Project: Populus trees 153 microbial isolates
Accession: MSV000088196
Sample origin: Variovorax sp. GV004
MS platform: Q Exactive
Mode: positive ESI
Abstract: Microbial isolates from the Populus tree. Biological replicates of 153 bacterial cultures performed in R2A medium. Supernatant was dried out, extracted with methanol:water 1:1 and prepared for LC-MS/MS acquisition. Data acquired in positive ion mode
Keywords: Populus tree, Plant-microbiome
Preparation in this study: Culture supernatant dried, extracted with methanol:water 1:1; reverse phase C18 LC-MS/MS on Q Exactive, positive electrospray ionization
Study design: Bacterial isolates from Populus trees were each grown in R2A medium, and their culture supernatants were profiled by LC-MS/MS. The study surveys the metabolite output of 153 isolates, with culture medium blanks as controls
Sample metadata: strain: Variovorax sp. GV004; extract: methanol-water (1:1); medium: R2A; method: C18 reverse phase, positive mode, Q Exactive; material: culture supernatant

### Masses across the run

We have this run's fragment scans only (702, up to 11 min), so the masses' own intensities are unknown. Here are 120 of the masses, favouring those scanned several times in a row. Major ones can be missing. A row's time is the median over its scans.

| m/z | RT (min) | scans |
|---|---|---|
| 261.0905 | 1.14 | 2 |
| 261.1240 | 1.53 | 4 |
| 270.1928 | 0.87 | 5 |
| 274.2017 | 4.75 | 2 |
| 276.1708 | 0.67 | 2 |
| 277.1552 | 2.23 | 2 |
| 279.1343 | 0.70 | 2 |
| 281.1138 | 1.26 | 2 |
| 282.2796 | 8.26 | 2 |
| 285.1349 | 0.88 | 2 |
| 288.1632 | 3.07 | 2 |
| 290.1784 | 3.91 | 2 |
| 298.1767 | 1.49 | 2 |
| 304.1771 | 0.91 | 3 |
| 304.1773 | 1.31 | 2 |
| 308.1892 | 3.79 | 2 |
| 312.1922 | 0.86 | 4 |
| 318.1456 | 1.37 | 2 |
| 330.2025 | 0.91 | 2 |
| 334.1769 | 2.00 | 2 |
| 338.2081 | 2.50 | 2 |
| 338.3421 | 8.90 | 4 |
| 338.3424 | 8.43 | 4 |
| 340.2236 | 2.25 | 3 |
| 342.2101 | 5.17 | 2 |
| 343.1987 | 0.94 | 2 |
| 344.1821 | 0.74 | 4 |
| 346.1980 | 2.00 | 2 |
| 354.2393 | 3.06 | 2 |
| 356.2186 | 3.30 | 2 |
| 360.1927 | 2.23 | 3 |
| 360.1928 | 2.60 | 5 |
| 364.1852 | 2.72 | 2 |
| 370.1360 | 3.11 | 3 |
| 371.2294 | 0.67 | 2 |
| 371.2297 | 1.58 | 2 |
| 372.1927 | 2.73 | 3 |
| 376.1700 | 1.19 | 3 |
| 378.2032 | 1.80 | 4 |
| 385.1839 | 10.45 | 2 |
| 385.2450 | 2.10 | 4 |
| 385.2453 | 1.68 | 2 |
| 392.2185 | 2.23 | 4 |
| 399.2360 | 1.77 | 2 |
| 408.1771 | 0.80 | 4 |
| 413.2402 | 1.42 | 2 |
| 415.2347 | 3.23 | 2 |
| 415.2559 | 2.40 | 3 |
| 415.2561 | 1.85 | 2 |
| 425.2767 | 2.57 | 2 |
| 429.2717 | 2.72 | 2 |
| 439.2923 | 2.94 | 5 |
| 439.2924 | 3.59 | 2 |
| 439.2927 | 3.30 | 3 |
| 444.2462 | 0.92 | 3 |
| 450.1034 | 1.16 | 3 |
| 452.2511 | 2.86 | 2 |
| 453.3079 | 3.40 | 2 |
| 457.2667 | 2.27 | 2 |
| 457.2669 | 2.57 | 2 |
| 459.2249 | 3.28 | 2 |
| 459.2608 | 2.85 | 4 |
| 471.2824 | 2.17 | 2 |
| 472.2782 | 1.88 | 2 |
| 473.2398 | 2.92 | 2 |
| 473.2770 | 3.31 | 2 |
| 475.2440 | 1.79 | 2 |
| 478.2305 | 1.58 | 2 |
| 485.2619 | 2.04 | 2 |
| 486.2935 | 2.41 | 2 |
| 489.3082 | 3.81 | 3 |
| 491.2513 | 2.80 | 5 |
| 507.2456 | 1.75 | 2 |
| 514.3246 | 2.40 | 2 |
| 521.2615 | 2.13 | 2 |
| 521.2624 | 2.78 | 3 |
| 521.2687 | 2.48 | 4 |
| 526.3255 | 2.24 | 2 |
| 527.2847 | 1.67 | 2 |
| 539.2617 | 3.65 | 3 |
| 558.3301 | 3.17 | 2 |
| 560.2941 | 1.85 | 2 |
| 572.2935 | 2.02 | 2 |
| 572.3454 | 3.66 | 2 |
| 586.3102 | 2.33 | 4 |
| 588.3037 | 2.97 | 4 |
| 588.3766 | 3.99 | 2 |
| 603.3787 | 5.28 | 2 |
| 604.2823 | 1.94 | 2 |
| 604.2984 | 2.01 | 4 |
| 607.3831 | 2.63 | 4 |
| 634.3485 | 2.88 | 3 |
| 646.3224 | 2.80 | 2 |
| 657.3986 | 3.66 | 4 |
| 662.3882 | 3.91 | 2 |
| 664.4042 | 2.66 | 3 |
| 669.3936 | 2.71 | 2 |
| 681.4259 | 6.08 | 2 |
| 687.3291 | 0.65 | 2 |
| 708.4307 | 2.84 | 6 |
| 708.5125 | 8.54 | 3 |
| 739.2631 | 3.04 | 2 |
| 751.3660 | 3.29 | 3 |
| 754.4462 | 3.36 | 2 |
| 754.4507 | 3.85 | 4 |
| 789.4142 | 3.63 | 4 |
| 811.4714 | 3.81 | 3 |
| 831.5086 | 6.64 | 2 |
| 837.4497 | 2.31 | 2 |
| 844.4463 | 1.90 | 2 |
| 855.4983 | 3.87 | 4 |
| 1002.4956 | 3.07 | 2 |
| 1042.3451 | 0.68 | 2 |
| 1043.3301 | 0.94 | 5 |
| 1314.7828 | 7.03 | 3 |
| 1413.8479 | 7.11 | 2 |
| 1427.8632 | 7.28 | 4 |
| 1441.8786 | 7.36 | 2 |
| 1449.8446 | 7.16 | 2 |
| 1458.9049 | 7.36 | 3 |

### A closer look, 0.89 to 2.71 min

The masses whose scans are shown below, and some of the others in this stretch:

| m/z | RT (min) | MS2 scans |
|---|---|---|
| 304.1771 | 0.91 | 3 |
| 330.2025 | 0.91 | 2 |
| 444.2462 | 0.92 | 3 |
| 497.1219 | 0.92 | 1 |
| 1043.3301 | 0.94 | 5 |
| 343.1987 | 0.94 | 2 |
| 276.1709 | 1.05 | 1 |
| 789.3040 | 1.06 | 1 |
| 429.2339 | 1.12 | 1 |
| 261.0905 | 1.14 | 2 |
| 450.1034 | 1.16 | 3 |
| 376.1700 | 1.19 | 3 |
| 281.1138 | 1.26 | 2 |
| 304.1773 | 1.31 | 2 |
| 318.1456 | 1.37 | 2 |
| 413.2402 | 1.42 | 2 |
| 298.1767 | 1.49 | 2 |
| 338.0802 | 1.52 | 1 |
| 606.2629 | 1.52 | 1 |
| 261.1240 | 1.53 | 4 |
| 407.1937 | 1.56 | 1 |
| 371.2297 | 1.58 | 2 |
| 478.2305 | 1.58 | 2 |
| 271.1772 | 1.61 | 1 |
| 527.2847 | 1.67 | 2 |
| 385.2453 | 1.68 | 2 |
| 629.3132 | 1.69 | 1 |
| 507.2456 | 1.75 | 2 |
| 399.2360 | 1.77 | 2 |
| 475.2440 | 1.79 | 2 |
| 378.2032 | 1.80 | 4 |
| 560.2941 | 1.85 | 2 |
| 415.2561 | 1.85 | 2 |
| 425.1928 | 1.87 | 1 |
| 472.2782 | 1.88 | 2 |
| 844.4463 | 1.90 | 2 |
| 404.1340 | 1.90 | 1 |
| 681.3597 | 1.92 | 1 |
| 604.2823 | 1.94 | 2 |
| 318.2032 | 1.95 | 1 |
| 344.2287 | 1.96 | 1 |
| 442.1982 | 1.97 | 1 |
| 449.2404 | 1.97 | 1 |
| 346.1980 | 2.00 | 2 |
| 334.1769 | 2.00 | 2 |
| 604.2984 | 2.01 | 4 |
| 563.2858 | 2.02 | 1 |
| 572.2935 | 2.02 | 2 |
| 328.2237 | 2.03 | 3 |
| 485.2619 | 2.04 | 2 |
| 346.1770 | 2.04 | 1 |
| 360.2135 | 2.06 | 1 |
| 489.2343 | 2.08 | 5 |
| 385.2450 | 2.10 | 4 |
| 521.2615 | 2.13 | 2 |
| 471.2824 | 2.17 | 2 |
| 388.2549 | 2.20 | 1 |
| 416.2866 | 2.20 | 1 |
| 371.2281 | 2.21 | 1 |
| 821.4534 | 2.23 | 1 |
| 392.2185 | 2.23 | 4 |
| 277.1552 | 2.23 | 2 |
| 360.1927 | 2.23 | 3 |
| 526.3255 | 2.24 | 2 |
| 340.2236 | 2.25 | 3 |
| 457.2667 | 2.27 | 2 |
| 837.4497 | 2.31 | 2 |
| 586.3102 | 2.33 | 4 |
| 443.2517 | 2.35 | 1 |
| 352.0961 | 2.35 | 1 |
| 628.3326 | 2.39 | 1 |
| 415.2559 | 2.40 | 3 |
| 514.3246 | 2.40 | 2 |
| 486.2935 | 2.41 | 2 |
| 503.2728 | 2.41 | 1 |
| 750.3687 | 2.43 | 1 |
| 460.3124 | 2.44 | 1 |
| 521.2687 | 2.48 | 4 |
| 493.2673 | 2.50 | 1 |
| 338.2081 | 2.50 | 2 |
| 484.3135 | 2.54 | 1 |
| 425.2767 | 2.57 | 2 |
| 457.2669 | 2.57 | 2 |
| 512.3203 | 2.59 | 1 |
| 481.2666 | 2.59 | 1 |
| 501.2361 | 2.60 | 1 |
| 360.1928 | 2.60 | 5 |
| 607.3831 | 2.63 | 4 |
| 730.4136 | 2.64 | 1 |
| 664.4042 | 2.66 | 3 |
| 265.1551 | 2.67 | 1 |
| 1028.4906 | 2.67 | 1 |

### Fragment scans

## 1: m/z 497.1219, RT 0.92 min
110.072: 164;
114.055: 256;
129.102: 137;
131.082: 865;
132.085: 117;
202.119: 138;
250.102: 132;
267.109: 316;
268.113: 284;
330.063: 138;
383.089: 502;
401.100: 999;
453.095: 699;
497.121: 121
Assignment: Low-mass fragments fit 131.082 C5H11N2O2+, 114.055 C5H8NO2+, 110.072 C5H8N3+. Formula: undetermined. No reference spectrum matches.

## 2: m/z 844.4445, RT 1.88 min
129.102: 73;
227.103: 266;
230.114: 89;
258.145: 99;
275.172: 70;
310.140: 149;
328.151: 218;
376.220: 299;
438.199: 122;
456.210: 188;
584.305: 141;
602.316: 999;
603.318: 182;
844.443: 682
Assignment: Ion formula probably C36H62N9O14+.
Annotated peaks:
  844.443 precursor
  275.172 C11H23N4O4+
  258.145 C11H20N3O4+
  230.114 C9H16N3O4+
  227.103 C10H15N2O4+

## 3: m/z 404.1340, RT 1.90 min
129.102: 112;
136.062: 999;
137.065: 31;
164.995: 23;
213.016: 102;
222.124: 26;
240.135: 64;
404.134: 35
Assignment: Likely formula C14H22N5O7P ([M+H]+, ion C14H23N5O7P+).
Candidates for C14H22N5O7P [M+H]+, with the chance of each:
  CCCCOC1C(OP(=O)(O)O)C(CO)OC1n1cnc2c(N)ncnc21 (in silico) (7%)
  B-Factor, CCCCOP(=O)(O)OC1C(CO)OC(n2cnc3c(N)ncnc32)C1O (6%)
  CCCCOP(=O)(O)OC1C(O)C(CO)OC1n1cnc2c(N)ncnc21 (in silico) (3%)
  not listed (84%)
Annotated peaks:
  404.134 precursor
  240.135 C11H18N3O3+ loss of C3H5N2O4P
  213.016 C5H10O7P+ loss of C9H13N5
  136.062 C5H6N5+

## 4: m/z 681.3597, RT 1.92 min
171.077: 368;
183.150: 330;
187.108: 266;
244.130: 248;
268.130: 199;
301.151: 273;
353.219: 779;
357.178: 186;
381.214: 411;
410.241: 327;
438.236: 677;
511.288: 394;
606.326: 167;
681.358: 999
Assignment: Likely formula C30H48N8O10 ([M+H]+, ion C30H49N8O10+).
Annotated peaks:
  681.358 precursor
  606.326 C28H44N7O8+ loss of C2H5NO2
  511.288 C23H39N6O7+ loss of C7H10N2O3
  438.236 C20H32N5O6+
  410.241 C19H32N5O5+
  268.130 C12H18N3O4+
  187.108 C8H15N2O3+
  183.150 C10H19N2O+
  171.077 C7H11N2O3+

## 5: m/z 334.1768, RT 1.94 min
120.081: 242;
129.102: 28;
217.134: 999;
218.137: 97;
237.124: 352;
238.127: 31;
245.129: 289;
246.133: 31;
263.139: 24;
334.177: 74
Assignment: Tentatively Pro-Phe-Ala, CC(NC(=O)C(Cc1ccccc1)NC(=O)C1CCCN1)C(=O)O or a related isomer (C17H23N3O4, [M+H]+).
Candidates for C17H23N3O4 [M+H]+, with the chance of each:
  Pro-Phe-Ala, CC(NC(=O)C(Cc1ccccc1)NC(=O)C1CCCN1)C(=O)O (39%)
  not listed (61%)
Annotated peaks:
  334.177 precursor
  245.129 C14H17N2O2+ loss of C3H7NO2
  237.124 C12H17N2O3+ loss of C5H7NO
  217.134 C13H17N2O+ loss of C4H7NO3
  120.081 C8H10N+

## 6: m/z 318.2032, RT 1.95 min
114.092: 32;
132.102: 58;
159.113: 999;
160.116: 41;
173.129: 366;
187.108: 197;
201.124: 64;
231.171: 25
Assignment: Likely formula C14H27N3O5 ([M+H]+, ion C14H28N3O5+).
Candidates for C14H27N3O5 [M+H]+, with the chance of each:
  Ser-Val-Leu, CC(C)CC(NC(=O)C(NC(=O)C(N)CO)C(C)C)C(=O)O (25%)
  Ser-Val-Ile, CCC(C)C(NC(=O)C(NC(=O)C(N)CO)C(C)C)C(=O)O (12%)
  not listed (63%)
Annotated peaks:
  201.124 C9H17N2O3+ loss of C5H11NO2
  187.108 C8H15N2O3+ loss of C6H13NO2
  173.129 C8H17N2O2+ loss of C6H11NO3
  159.113 C7H15N2O2+ loss of C7H13NO3
  132.102 C6H14NO2+ loss of C8H14N2O3

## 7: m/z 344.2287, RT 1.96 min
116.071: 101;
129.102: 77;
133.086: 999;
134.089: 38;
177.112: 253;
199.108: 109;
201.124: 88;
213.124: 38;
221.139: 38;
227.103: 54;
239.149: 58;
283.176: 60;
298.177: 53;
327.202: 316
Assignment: [M+NH4]+ of C14H30O8, probably heptaethylene glycol, OCCOCCOCCOCCOCCOCCOCCO.
Candidates for C14H30O8 [M+NH4]+, with the chance of each:
  heptaethylene glycol, OCCOCCOCCOCCOCCOCCOCCO (79%)
  not listed (21%)
Annotated peaks:
  327.202 C14H31O8+ loss of NH3
  283.176 C12H27O7+ from *OCCOCCOCCOCCOCCOCCO
  239.149 C10H23O6+ from *OCCOCCOCCOCCOCCO
  177.112 C8H17O4+ from *CCOCCOCCOCCO
  133.086 C6H13O3+ from *CCOCCOCCO

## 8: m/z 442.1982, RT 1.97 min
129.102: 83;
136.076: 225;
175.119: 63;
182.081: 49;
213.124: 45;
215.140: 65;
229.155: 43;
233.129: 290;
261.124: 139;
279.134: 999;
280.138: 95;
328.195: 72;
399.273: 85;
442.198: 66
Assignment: Tentatively Pro-Tyr-Tyr, O=C(O)C(Cc1ccc(O)cc1)NC(=O)C(Cc1ccc(O)cc1)NC(=O)C1CCCN1 or a related isomer (C23H27N3O6, [M+H]+).
Candidates for C23H27N3O6 [M+H]+, with the chance of each:
  Pro-Tyr-Tyr, O=C(O)C(Cc1ccc(O)cc1)NC(=O)C(Cc1ccc(O)cc1)NC(=O)C1CCCN1 (38%)
  not listed (62%)
Annotated peaks:
  442.198 precursor
  279.134 C14H19N2O4+ loss of C9H9NO2
  261.124 C14H17N2O3+ loss of C9H11NO3
  233.129 C13H17N2O2+
  229.155 C11H21N2O3+
  215.140 C10H19N2O3+
  213.124 C10H17N2O3+
  182.081 C9H12NO3+
  136.076 C8H10NO+

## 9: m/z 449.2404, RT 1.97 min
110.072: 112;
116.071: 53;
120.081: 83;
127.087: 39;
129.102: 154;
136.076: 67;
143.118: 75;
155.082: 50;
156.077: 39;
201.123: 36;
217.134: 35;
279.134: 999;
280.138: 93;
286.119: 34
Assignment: Likely formula C22H32N4O6 ([M+H]+, ion C22H33N4O6+). Likely class: Polypeptides.
Annotated peaks:
  279.134 C14H19N2O4+ loss of C8H14N2O2
  155.082 C7H11N2O2+
  143.118 C7H15N2O+
  136.076 C8H10NO+
  120.081 C8H10N+
  116.071 C5H10NO2+
  110.072 C5H8N3+

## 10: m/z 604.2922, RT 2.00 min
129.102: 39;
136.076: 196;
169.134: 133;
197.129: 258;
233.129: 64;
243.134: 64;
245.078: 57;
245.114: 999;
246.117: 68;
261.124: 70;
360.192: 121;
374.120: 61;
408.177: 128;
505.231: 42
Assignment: Low-mass fragments fit 169.134 C9H17N2O+, 136.076 C8H10NO+. Formula: undetermined. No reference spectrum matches.

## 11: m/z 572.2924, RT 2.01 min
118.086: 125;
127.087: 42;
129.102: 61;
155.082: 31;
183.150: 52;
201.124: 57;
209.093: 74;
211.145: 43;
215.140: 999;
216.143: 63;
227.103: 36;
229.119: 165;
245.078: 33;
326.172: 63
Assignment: Likely formula C25H41N5O10 ([M+H]+, ion C25H42N5O10+).
Annotated peaks:
  326.172 C15H24N3O5+
  229.119 C10H17N2O4+
  215.140 C10H19N2O3+
  211.145 C11H19N2O2+
  209.093 C10H13N2O3+
  201.124 C9H17N2O3+
  183.150 C10H19N2O+
  127.087 C6H11N2O+
  118.086 C5H12NO2+

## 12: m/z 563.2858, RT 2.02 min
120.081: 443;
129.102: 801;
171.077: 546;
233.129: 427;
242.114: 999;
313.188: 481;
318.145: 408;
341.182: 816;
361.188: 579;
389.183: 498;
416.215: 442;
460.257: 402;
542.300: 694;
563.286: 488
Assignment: Likely formula C26H38N6O8 ([M+H]+, ion C26H39N6O8+).
Candidates for C26H38N6O8 [M+H]+, with the chance of each:
  CC(NC(=O)CNC(=O)C1CC(O)CN1C(=O)C(N)Cc1ccccc1)C(=O)NC(C(=O)NCC(=O)O)C(C)C (in silico) (18%)
  not listed (82%)
Annotated peaks:
  563.286 precursor
  460.257 C23H34N5O5+ loss of C3H5NO3
  416.215 C17H30N5O7+ loss of C9H9NO
  389.183 C19H25N4O5+ loss of C7H14N2O3
  361.188 C18H25N4O4+
  341.182 C15H25N4O5+
  318.145 C16H20N3O4+
  313.188 C14H25N4O4+
  242.114 C10H16N3O4+
  233.129 C13H17N2O2+
  171.077 C7H11N2O3+
  120.081 C8H10N+

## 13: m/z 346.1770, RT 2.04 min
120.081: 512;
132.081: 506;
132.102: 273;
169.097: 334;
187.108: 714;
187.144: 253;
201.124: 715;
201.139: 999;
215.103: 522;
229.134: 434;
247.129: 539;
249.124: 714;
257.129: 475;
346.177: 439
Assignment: Low-mass fragments fit 169.097 C8H13N2O2+, 132.102 C6H14NO2+, 132.081 C9H10N+, 120.081 C8H10N+. Candidate ion formulas, none certain: C18H24N3O4+, score 0.34. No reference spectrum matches.

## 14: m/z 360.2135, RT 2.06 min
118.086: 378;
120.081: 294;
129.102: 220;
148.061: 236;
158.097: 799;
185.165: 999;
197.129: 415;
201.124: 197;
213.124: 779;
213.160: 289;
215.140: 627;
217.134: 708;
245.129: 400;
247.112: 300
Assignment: Tentatively Leu-Glu-Val, CC(C)CC(N)C(=O)NC(CCC(=O)O)C(=O)NC(C(=O)O)C(C)C or a related isomer (C16H29N3O6, [M+H]+).
Annotated peaks:
  245.129 C14H17N2O2+
  217.134 C13H17N2O+
  215.140 C10H19N2O3+ loss of C6H11NO3
  213.160 C11H21N2O2+ loss of C5H9NO4
  213.124 C10H17N2O3+ loss of C6H13NO3
  201.124 C9H17N2O3+ loss of C7H13NO3
  197.129 C10H17N2O2+ loss of C6H13NO4
  185.165 C10H21N2O+ loss of C6H9NO5
  158.097 C11H12N+
  148.061 C5H10NO4+
  120.081 C8H10N+
  118.086 C5H12NO2+

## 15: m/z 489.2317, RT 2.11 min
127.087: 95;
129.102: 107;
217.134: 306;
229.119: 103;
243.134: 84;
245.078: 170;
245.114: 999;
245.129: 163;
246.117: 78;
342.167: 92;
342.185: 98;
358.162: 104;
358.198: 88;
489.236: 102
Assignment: Ion formula probably C22H34N4NaO7+. This ion alone may not settle the call.
Annotated peaks:
  489.236 precursor
  358.198 C16H28N3O6+ loss of C6H6NNaO
  245.129 C14H17N2O2+
  245.114 C10H17N2O5+
  243.134 C11H19N2O4+
  229.119 C10H17N2O4+
  217.134 C13H17N2O+
  127.087 C6H11N2O+

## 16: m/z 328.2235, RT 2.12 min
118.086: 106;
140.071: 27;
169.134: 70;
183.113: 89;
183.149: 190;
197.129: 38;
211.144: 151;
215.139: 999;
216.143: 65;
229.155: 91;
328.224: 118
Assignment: Likely formula C16H29N3O4 ([M+H]+, ion C16H30N3O4+).
Candidates for C16H29N3O4 [M+H]+, with the chance of each:
  Ile-Pro-Val, CCC(C)C(N)C(=O)N1CCCC1C(=O)NC(C(=O)O)C(C)C (28%)
  Leu-Pro-Val, CC(C)CC(N)C(=O)N1CCCC1C(=O)NC(C(=O)O)C(C)C (14%)
  Diprotin B, CC(C)CC(NC(=O)C1CCCN1C(=O)C(N)C(C)C)C(=O)O (8%)
  CCC(C)C(NC(=O)C1CCCN1C(=O)C(N)C(C)C)C(=O)O (6%)
  not listed (44%)
Annotated peaks:
  328.224 precursor
  229.155 C11H21N2O3+ loss of C5H9NO
  215.139 C10H19N2O3+ loss of C6H11NO
  211.144 C11H19N2O2+ loss of C5H11NO2
  183.149 C10H19N2O+ loss of C6H11NO3
  183.113 C9H15N2O2+ loss of C7H15NO2
  169.134 C9H17N2O+ loss of C7H13NO3
  118.086 C5H12NO2+

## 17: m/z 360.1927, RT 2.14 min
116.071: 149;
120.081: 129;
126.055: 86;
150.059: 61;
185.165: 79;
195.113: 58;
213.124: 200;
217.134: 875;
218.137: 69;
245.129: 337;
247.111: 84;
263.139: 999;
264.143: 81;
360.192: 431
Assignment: Tentatively Pro-Pro-Phe, O=C(O)C(Cc1ccccc1)NC(=O)C1CCCN1C(=O)C1CCCN1 or a related isomer (C19H25N3O4, [M+H]+).
Annotated peaks:
  360.192 precursor
  263.139 C14H19N2O3+ loss of C5H7NO
  247.111 C18H15O+
  245.129 C14H17N2O2+ loss of C5H9NO2
  217.134 C13H17N2O+ loss of C6H9NO3
  213.124 C10H17N2O3+ loss of C9H9NO
  195.113 C10H15N2O2+ loss of C9H11NO2
  185.165 C10H21N2O+ loss of C9H5NO3
  126.055 C6H8NO2+
  120.081 C8H10N+
  116.071 C5H10NO2+

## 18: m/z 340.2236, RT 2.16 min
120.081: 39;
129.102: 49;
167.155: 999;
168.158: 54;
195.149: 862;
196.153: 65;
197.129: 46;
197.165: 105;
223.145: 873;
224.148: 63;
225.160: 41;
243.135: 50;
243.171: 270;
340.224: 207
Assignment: Ion formula probably C17H30N3O4+.
Annotated peaks:
  340.224 precursor
  243.171 C12H23N2O3+ loss of C5H7NO
  243.135 C11H19N2O4+ loss of C6H11N
  225.160 C12H21N2O2+ loss of C5H9NO2
  223.145 C12H19N2O2+ loss of C5H11NO2
  197.165 C11H21N2O+ loss of C6H9NO3
  197.129 C10H17N2O2+ loss of C7H13NO2
  195.149 C11H19N2O+ loss of C6H11NO3
  167.155 C10H19N2+ loss of C7H11NO4

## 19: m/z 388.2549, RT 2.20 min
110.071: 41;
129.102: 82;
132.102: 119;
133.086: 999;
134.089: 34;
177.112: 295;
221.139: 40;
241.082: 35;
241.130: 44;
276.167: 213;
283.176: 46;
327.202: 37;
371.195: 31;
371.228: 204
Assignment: [M+NH4]+ of C16H34O9, probably Octaethylene glycol, OCCOCCOCCOCCOCCOCCOCCOCCO.
Candidates for C16H34O9 [M+NH4]+, with the chance of each:
  Octaethylene glycol, OCCOCCOCCOCCOCCOCCOCCOCCO (87%)
  not listed (13%)
Annotated peaks:
  371.228 C16H35O9+ loss of NH3
  283.176 C12H27O7+ from *OCCOCCOCCOCCOCCOCCO
  177.112 C8H17O4+ from *CCOCCOCCOCCO
  133.086 C6H13O3+ from *CCOCCOCCO

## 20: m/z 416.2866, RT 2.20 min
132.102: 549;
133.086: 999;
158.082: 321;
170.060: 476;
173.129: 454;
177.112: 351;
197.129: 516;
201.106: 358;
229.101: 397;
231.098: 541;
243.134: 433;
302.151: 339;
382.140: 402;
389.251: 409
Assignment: Ion formula probably C18H42NO9+. This scan alone may not settle the call. Much of the strong signal is not assigned to this ion.

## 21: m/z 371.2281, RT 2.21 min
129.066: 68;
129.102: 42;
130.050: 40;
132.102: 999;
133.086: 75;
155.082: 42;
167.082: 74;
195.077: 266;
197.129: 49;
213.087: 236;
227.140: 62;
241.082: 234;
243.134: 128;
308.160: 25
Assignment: Elutes with scan 19, and the two masses fit one molecule, C16H34O9, as [M+NH4]+ there and [M+H]+ here. Without that clue: Ion formula probably C17H31N4O5+.
Annotated peaks:
  243.134 C11H19N2O4+ loss of C6H12N2O
  241.082 C10H13N2O5+ loss of C7H18N2
  227.140 C11H19N2O3+ loss of C6H12N2O2
  213.087 C9H13N2O4+ loss of C8H18N2O
  197.129 C10H17N2O2+ loss of C7H14N2O3
  195.077 C9H11N2O3+ loss of C8H20N2O2
  167.082 C8H11N2O2+
  155.082 C7H11N2O2+
  132.102 C6H14NO2+
  129.066 C5H9N2O2+

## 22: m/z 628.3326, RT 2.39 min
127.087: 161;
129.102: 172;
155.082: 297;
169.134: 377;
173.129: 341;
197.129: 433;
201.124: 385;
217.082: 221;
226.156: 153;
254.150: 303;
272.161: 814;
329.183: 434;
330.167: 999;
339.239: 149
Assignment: Low-mass fragments fit 173.129 C8H17N2O2+, 169.134 C9H17N2O+, 155.082 C7H11N2O2+, 127.087 C6H11N2O+. Formula: undetermined. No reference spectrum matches.

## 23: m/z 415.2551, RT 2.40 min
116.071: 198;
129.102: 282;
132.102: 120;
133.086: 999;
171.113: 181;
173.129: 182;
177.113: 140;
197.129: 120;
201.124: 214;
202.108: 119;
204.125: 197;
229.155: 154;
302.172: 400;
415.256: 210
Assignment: Candidate ion formulas, none certain: C19H35N4O6+, score 0.59. The first would be C19H34N4O6 as [M+H]+. Assuming C19H35N4O6+: assigned ions: 302.172 C13H24N3O5+, 229.155 C11H21N2O3+, 202.108 C9H16NO4+, 201.124 C9H17N2O3+, 197.129 C10H17N2O2+, 177.113 C8H17O4+, 173.129 C8H17N2O2+, 171.113 C8H15N2O2+, 133.086 C6H13O3+, 132.102 C6H14NO2+, 116.071 C5H10NO2+. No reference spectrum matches.

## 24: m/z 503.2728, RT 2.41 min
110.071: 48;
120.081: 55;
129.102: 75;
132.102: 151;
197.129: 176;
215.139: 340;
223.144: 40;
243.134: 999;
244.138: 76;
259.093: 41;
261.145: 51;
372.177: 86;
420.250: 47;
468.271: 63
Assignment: Tentatively CC(C)CC(N)C(=O)NC(CCC(=O)O)C(=O)NC(CCC(=O)O)C(=O)NC(CC(C)C)C(=O)O or a related isomer (C22H38N4O9, [M+H]+).
Candidates for C22H38N4O9 [M+H]+, with the chance of each:
  CC(C)CC(N)C(=O)NC(CCC(=O)O)C(=O)NC(CCC(=O)O)C(=O)NC(CC(C)C)C(=O)O (15%)
  not listed (85%)
Annotated peaks:
  372.177 C16H26N3O7+ loss of C6H13NO2
  261.145 C11H21N2O5+
  259.093 C10H15N2O6+
  243.134 C11H19N2O4+
  223.144 C12H19N2O2+
  215.139 C10H19N2O3+
  197.129 C10H17N2O2+
  132.102 C6H14NO2+
  120.081 C8H10N+
  110.071 C5H8N3+

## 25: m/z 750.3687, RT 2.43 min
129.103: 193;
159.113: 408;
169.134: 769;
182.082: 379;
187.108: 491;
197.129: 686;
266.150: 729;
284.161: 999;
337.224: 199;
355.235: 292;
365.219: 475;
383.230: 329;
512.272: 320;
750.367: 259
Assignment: Low-mass fragments fit 169.134 C9H17N2O+, 159.113 C7H15N2O2+. Formula: undetermined. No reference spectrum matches.

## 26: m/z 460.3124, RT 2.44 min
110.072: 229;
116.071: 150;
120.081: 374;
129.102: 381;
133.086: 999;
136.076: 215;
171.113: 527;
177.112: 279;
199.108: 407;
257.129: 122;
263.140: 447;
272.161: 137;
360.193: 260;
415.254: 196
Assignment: Ion formula probably C20H46NO10+. This scan alone may not settle the call. Much of the strong signal is not assigned to this ion.

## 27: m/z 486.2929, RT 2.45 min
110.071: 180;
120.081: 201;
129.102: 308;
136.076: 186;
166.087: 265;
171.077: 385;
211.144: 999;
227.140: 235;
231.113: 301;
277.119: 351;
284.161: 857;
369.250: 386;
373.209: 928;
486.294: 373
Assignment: Likely formula C22H39N5O7 ([M+H]+, ion C22H40N5O7+).
Annotated peaks:
  486.294 precursor
  373.209 C16H29N4O6+ loss of C6H11NO
  369.250 C18H33N4O4+ loss of C4H7NO3
  284.161 C13H22N3O4+
  231.113 C13H15N2O2+
  227.140 C11H19N2O3+
  211.144 C11H19N2O2+
  171.077 C7H11N2O3+
  166.087 C9H12NO2+
  136.076 C8H10NO+
  120.081 C8H10N+
  110.071 C5H8N3+

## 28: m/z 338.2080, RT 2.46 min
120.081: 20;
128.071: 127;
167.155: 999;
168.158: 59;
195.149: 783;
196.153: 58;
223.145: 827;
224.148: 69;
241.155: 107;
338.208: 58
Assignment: Likely formula C17H27N3O4 ([M+H]+, ion C17H28N3O4+).
Annotated peaks:
  338.208 precursor
  241.155 C12H21N2O3+ loss of C5H7NO
  223.145 C12H19N2O2+ loss of C5H9NO2
  195.149 C11H19N2O+ loss of C6H9NO3
  167.155 C10H19N2+ loss of C7H9NO4
  128.071 C6H10NO2+

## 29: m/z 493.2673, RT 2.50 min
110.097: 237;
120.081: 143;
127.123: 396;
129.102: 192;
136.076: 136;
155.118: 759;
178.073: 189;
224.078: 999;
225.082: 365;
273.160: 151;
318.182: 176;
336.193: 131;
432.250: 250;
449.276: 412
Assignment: Mass differences fit CO2 to 449.276. Low-mass fragments fit 155.118 C8H15N2O+, 136.076 C8H10NO+, 127.123 C7H15N2+, 120.081 C8H10N+, 110.097 C7H12N+. Formula: undetermined. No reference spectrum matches.

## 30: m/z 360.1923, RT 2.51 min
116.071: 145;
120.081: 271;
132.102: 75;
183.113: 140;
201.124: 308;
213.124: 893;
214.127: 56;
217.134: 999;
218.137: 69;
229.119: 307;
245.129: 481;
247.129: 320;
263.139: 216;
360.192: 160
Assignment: [M+H]+ of C19H25N3O4; probably Phe-Pro-Pro, NC(Cc1ccccc1)C(=O)N1CCCC1C(=O)N1CCCC1C(=O)O or a near isomer.
Annotated peaks:
  360.192 precursor
  263.139 C14H19N2O3+ loss of C5H7NO
  245.129 C14H17N2O2+ loss of C5H9NO2
  229.119 C10H17N2O4+ loss of C9H9N
  217.134 C13H17N2O+ loss of C6H9NO3
  213.124 C10H17N2O3+ loss of C9H9NO
  201.124 C9H17N2O3+ loss of C10H9NO
  183.113 C9H15N2O2+ loss of C10H11NO2
  132.102 C6H14NO2+
  120.081 C8H10N+
  116.071 C5H10NO2+

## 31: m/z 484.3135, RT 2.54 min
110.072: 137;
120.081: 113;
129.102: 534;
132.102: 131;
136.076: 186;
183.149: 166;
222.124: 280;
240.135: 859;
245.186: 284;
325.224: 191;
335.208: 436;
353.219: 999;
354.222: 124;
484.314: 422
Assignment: Likely formula C23H41N5O6 ([M+H]+, ion C23H42N5O6+).
Annotated peaks:
  484.314 precursor
  353.219 C17H29N4O4+ loss of C6H13NO2
  335.208 C17H27N4O3+ loss of C6H15NO3
  325.224 C16H29N4O3+ loss of C7H13NO3
  245.186 C12H25N2O3+
  240.135 C11H18N3O3+
  222.124 C11H16N3O2+
  183.149 C10H19N2O+
  136.076 C8H10NO+
  132.102 C6H14NO2+
  120.081 C8H10N+
  110.072 C5H8N3+

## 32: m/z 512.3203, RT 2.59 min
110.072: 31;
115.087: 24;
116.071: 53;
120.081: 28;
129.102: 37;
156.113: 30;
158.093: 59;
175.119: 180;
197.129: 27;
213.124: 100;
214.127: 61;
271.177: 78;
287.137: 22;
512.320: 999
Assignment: Likely formula C23H41N7O6 ([M+H]+, ion C23H42N7O6+).
Annotated peaks:
  512.320 precursor
  287.137 C13H21NO6+•
  271.177 C12H23N4O3+
  213.124 C10H17N2O3+
  197.129 C10H17N2O2+
  175.119 C6H15N4O2+
  158.093 C6H12N3O2+
  156.113 C7H14N3O+
  120.081 C8H10N+
  116.071 C5H10NO2+
  115.087 C5H11N2O+
  110.072 C5H8N3+

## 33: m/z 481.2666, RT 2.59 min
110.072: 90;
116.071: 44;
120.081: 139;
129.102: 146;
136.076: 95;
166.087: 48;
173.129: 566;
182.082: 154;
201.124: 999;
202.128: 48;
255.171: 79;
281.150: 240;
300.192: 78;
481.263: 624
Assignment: Low-mass fragments fit 173.129 C8H17N2O2+, 136.076 C8H10NO+, 120.081 C8H10N+, 110.072 C5H8N3+. Candidate ion formulas, none certain: C23H37N4O7+, score 0.13. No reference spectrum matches.

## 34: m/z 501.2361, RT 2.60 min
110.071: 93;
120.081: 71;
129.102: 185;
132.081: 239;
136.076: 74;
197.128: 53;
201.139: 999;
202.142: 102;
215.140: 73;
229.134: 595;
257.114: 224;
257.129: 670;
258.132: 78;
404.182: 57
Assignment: Ion formula probably C25H33N4O7+.
Annotated peaks:
  404.182 C20H26N3O6+ loss of C5H7NO
  257.129 C15H17N2O2+
  257.114 C11H17N2O5+
  229.134 C14H17N2O+
  215.140 C10H19N2O3+
  201.139 C13H17N2+
  197.128 C10H17N2O2+
  136.076 C8H10NO+
  132.081 C9H10N+
  120.081 C8H10N+
  110.071 C5H8N3+

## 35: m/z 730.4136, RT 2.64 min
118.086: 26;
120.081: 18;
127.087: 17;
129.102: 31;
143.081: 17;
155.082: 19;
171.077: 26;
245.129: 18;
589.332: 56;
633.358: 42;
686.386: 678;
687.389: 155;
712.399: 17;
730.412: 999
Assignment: [M+Na]+ of C34H57N7O9; probably CC(C)C(NC(=O)C(NC(=O)C1CCCN1C(=O)C(N)C(C)O)C(C)C)C(=O)NC(C(=O)N1CCCC1C(=O)N1CCCC1C(=O)O)C(C)C or a near isomer. This ion alone may not settle the call.
Annotated peaks:
  730.412 precursor
  633.358 C29H50N6NaO8+ loss of C5H7NO
  589.332 C27H46N6NaO7+ loss of C7H11NO2

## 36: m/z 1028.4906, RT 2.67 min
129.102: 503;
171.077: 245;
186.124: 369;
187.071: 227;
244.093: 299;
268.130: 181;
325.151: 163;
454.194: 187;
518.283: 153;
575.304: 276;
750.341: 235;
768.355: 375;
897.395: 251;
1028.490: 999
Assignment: Low-mass fragments fit 171.077 C7H11N2O3+. Formula: undetermined. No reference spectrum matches.

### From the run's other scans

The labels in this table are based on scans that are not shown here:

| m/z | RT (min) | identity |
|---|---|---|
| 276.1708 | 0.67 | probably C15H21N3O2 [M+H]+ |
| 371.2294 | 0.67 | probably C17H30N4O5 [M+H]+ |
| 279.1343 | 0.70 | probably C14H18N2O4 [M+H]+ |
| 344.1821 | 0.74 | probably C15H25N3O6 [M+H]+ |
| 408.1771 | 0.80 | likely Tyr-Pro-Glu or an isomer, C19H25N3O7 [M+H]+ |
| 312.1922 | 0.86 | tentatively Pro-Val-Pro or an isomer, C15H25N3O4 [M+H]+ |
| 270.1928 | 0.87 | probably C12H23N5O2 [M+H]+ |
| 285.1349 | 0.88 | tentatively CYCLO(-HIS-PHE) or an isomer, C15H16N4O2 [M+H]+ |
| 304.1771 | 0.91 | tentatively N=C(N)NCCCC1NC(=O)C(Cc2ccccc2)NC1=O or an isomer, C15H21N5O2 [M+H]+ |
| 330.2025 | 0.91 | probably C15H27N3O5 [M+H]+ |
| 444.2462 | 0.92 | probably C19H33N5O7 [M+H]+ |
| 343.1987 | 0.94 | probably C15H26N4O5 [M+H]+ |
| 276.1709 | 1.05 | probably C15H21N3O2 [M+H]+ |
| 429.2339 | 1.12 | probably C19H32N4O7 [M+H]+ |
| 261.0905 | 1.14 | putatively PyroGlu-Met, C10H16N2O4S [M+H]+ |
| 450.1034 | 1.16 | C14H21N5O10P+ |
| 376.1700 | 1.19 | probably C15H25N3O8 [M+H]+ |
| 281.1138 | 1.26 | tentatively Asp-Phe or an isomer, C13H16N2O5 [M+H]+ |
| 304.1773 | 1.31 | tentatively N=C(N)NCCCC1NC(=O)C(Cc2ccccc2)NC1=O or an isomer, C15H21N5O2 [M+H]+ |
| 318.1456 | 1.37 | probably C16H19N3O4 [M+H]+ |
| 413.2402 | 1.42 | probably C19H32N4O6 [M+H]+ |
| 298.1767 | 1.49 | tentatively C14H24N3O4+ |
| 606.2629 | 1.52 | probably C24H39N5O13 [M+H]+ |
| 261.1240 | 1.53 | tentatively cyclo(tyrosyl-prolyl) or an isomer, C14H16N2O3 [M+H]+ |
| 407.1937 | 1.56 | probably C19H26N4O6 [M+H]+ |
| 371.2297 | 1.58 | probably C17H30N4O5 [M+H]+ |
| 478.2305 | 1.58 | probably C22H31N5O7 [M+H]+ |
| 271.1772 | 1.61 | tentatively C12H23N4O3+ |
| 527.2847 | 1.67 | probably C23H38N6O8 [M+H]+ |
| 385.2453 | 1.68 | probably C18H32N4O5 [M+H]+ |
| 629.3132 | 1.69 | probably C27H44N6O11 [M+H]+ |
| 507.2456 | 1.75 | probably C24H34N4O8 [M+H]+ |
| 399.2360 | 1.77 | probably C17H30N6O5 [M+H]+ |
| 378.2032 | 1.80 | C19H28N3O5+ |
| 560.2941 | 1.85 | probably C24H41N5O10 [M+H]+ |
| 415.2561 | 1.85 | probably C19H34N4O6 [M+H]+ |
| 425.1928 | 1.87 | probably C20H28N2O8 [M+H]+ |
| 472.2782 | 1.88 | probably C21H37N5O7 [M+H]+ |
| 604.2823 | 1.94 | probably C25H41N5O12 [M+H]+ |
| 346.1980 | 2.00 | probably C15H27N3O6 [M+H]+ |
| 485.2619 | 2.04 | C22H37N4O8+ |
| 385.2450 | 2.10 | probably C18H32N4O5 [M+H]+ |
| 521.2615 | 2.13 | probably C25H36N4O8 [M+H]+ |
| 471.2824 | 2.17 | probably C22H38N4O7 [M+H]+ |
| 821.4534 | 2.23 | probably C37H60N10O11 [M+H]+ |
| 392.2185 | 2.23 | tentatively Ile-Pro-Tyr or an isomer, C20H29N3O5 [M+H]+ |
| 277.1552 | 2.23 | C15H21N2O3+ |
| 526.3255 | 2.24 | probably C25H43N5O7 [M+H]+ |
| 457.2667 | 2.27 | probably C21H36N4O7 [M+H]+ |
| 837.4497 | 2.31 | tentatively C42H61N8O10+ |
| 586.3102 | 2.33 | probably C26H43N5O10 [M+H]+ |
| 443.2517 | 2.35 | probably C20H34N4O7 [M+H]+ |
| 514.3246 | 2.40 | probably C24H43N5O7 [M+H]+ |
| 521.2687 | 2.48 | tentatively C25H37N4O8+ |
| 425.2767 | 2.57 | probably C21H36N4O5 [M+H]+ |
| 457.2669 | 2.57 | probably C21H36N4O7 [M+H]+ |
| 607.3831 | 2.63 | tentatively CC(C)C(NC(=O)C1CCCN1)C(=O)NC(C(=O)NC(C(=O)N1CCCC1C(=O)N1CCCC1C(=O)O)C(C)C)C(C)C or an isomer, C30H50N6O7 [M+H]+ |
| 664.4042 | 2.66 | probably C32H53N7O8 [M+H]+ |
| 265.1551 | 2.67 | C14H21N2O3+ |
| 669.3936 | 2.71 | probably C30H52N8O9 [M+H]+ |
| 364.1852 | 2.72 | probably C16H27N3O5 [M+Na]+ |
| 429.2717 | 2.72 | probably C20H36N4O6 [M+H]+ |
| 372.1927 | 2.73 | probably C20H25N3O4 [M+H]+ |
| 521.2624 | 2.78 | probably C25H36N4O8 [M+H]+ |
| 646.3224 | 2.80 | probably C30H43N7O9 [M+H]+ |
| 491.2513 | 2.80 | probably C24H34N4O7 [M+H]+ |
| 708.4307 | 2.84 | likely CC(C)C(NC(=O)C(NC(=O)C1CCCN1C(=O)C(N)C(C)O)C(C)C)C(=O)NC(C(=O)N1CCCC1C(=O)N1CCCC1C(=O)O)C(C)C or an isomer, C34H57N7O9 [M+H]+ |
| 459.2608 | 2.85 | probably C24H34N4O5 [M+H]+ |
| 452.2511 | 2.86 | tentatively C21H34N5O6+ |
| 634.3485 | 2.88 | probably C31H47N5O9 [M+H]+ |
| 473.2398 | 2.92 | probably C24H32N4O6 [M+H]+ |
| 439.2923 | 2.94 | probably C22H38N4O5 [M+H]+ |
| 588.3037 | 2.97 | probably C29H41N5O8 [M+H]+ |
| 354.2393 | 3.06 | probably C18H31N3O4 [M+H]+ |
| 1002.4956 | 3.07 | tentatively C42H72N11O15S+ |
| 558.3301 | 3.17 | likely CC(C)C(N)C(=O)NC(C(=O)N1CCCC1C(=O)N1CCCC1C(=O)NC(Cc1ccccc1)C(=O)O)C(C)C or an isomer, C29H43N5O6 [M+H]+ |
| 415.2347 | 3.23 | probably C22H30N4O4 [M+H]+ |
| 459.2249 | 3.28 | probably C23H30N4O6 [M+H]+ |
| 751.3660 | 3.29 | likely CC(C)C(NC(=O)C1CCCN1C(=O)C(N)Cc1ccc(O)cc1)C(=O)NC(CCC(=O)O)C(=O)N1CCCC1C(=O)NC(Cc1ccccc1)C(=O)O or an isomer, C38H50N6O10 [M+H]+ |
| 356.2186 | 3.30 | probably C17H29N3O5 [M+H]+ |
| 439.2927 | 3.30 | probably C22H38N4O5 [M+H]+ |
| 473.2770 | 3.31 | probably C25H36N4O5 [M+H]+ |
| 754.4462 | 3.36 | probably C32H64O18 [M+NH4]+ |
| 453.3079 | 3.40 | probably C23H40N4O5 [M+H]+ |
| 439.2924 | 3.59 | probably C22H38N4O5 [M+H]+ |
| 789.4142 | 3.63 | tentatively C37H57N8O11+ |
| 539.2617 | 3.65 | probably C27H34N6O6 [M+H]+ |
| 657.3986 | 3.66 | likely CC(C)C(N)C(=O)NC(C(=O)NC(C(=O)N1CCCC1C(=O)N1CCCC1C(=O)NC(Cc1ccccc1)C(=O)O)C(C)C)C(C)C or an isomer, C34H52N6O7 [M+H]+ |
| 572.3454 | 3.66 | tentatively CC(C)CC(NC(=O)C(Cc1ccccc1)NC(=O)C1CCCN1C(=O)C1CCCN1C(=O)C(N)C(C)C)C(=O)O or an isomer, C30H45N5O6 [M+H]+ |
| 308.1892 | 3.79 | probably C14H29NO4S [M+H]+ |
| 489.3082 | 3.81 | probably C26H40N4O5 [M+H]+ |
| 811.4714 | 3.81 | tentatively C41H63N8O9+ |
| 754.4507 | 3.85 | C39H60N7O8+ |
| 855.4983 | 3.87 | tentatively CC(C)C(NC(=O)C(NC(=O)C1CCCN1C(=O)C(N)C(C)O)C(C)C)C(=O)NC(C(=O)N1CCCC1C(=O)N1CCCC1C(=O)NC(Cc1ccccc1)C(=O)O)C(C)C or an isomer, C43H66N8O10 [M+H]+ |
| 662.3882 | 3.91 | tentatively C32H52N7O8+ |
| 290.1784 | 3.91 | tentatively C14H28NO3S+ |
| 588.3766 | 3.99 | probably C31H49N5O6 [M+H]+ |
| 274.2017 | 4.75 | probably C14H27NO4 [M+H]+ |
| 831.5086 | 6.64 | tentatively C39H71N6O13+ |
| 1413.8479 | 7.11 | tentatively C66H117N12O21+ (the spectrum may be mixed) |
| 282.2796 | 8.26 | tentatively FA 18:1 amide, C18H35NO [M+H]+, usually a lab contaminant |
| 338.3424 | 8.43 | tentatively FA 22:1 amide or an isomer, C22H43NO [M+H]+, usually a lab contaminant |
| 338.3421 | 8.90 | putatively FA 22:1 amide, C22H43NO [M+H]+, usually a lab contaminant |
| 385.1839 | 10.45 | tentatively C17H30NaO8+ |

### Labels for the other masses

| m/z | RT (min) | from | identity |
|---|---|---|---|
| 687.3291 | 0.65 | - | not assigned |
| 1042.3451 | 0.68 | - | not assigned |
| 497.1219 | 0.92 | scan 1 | not assigned |
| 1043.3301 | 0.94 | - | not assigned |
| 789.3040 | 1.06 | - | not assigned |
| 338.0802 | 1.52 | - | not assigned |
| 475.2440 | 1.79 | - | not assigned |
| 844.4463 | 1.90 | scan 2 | tentatively C36H62N9O14+ |
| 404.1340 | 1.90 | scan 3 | probably C14H22N5O7P [M+H]+ |
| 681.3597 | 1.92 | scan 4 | probably C30H48N8O10 [M+H]+ |
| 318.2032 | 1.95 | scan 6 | probably C14H27N3O5 [M+H]+ |
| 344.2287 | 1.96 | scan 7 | likely heptaethylene glycol, C14H30O8 [M+NH4]+, usually a lab contaminant |
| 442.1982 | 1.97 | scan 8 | tentatively Pro-Tyr-Tyr or an isomer, C23H27N3O6 [M+H]+ |
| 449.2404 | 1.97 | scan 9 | probably C22H32N4O6 [M+H]+ |
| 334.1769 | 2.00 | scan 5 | tentatively Pro-Phe-Ala or an isomer, C17H23N3O4 [M+H]+ |
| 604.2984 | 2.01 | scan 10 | not assigned |
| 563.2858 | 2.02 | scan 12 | probably C26H38N6O8 [M+H]+ |
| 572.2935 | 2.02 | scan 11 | probably C25H41N5O10 [M+H]+ |
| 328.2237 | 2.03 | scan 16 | probably C16H29N3O4 [M+H]+ |
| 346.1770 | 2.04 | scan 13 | not assigned |
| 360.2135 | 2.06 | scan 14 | tentatively Leu-Glu-Val or an isomer, C16H29N3O6 [M+H]+ |
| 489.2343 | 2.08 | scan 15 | tentatively C22H34N4NaO7+ |
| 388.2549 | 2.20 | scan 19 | likely Octaethylene glycol, C16H34O9 [M+NH4]+, usually a lab contaminant |
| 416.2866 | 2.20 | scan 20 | tentatively C18H42NO9+ (the spectrum may be mixed) |
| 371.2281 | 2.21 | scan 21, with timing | tentatively C17H31N4O5+, though it may just be [M+H]+ of the molecule that gives 388.2549 (likely Octaethylene glycol), usually a lab contaminant |
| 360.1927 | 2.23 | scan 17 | tentatively Pro-Pro-Phe or an isomer, C19H25N3O4 [M+H]+ |
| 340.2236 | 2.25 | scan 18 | tentatively C17H30N3O4+ |
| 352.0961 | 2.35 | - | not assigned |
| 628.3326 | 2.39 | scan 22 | not assigned |
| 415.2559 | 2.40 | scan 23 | not assigned |
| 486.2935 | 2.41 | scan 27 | probably C22H39N5O7 [M+H]+ |
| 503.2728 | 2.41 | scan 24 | tentatively CC(C)CC(N)C(=O)NC(CCC(=O)O)C(=O)NC(CCC(=O)O)C(=O)NC(CC(C)C)C(=O)O or an isomer, C22H38N4O9 [M+H]+ |
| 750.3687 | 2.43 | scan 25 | not assigned |
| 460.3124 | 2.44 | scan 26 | tentatively C20H46NO10+ (the spectrum may be mixed) |
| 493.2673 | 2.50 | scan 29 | not assigned |
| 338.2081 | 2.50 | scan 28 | probably C17H27N3O4 [M+H]+ |
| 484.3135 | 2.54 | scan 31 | probably C23H41N5O6 [M+H]+ |
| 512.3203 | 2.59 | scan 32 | probably C23H41N7O6 [M+H]+ |
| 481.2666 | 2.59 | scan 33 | not assigned |
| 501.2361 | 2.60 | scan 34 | tentatively C25H33N4O7+ |
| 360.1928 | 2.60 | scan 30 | likely Phe-Pro-Pro or an isomer, C19H25N3O4 [M+H]+ |
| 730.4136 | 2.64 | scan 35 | likely CC(C)C(NC(=O)C(NC(=O)C1CCCN1C(=O)C(N)C(C)O)C(C)C)C(=O)NC(C(=O)N1CCCC1C(=O)N1CCCC1C(=O)O)C(C)C or an isomer, C34H57N7O9 [M+Na]+ |
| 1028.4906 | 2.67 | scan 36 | not assigned |
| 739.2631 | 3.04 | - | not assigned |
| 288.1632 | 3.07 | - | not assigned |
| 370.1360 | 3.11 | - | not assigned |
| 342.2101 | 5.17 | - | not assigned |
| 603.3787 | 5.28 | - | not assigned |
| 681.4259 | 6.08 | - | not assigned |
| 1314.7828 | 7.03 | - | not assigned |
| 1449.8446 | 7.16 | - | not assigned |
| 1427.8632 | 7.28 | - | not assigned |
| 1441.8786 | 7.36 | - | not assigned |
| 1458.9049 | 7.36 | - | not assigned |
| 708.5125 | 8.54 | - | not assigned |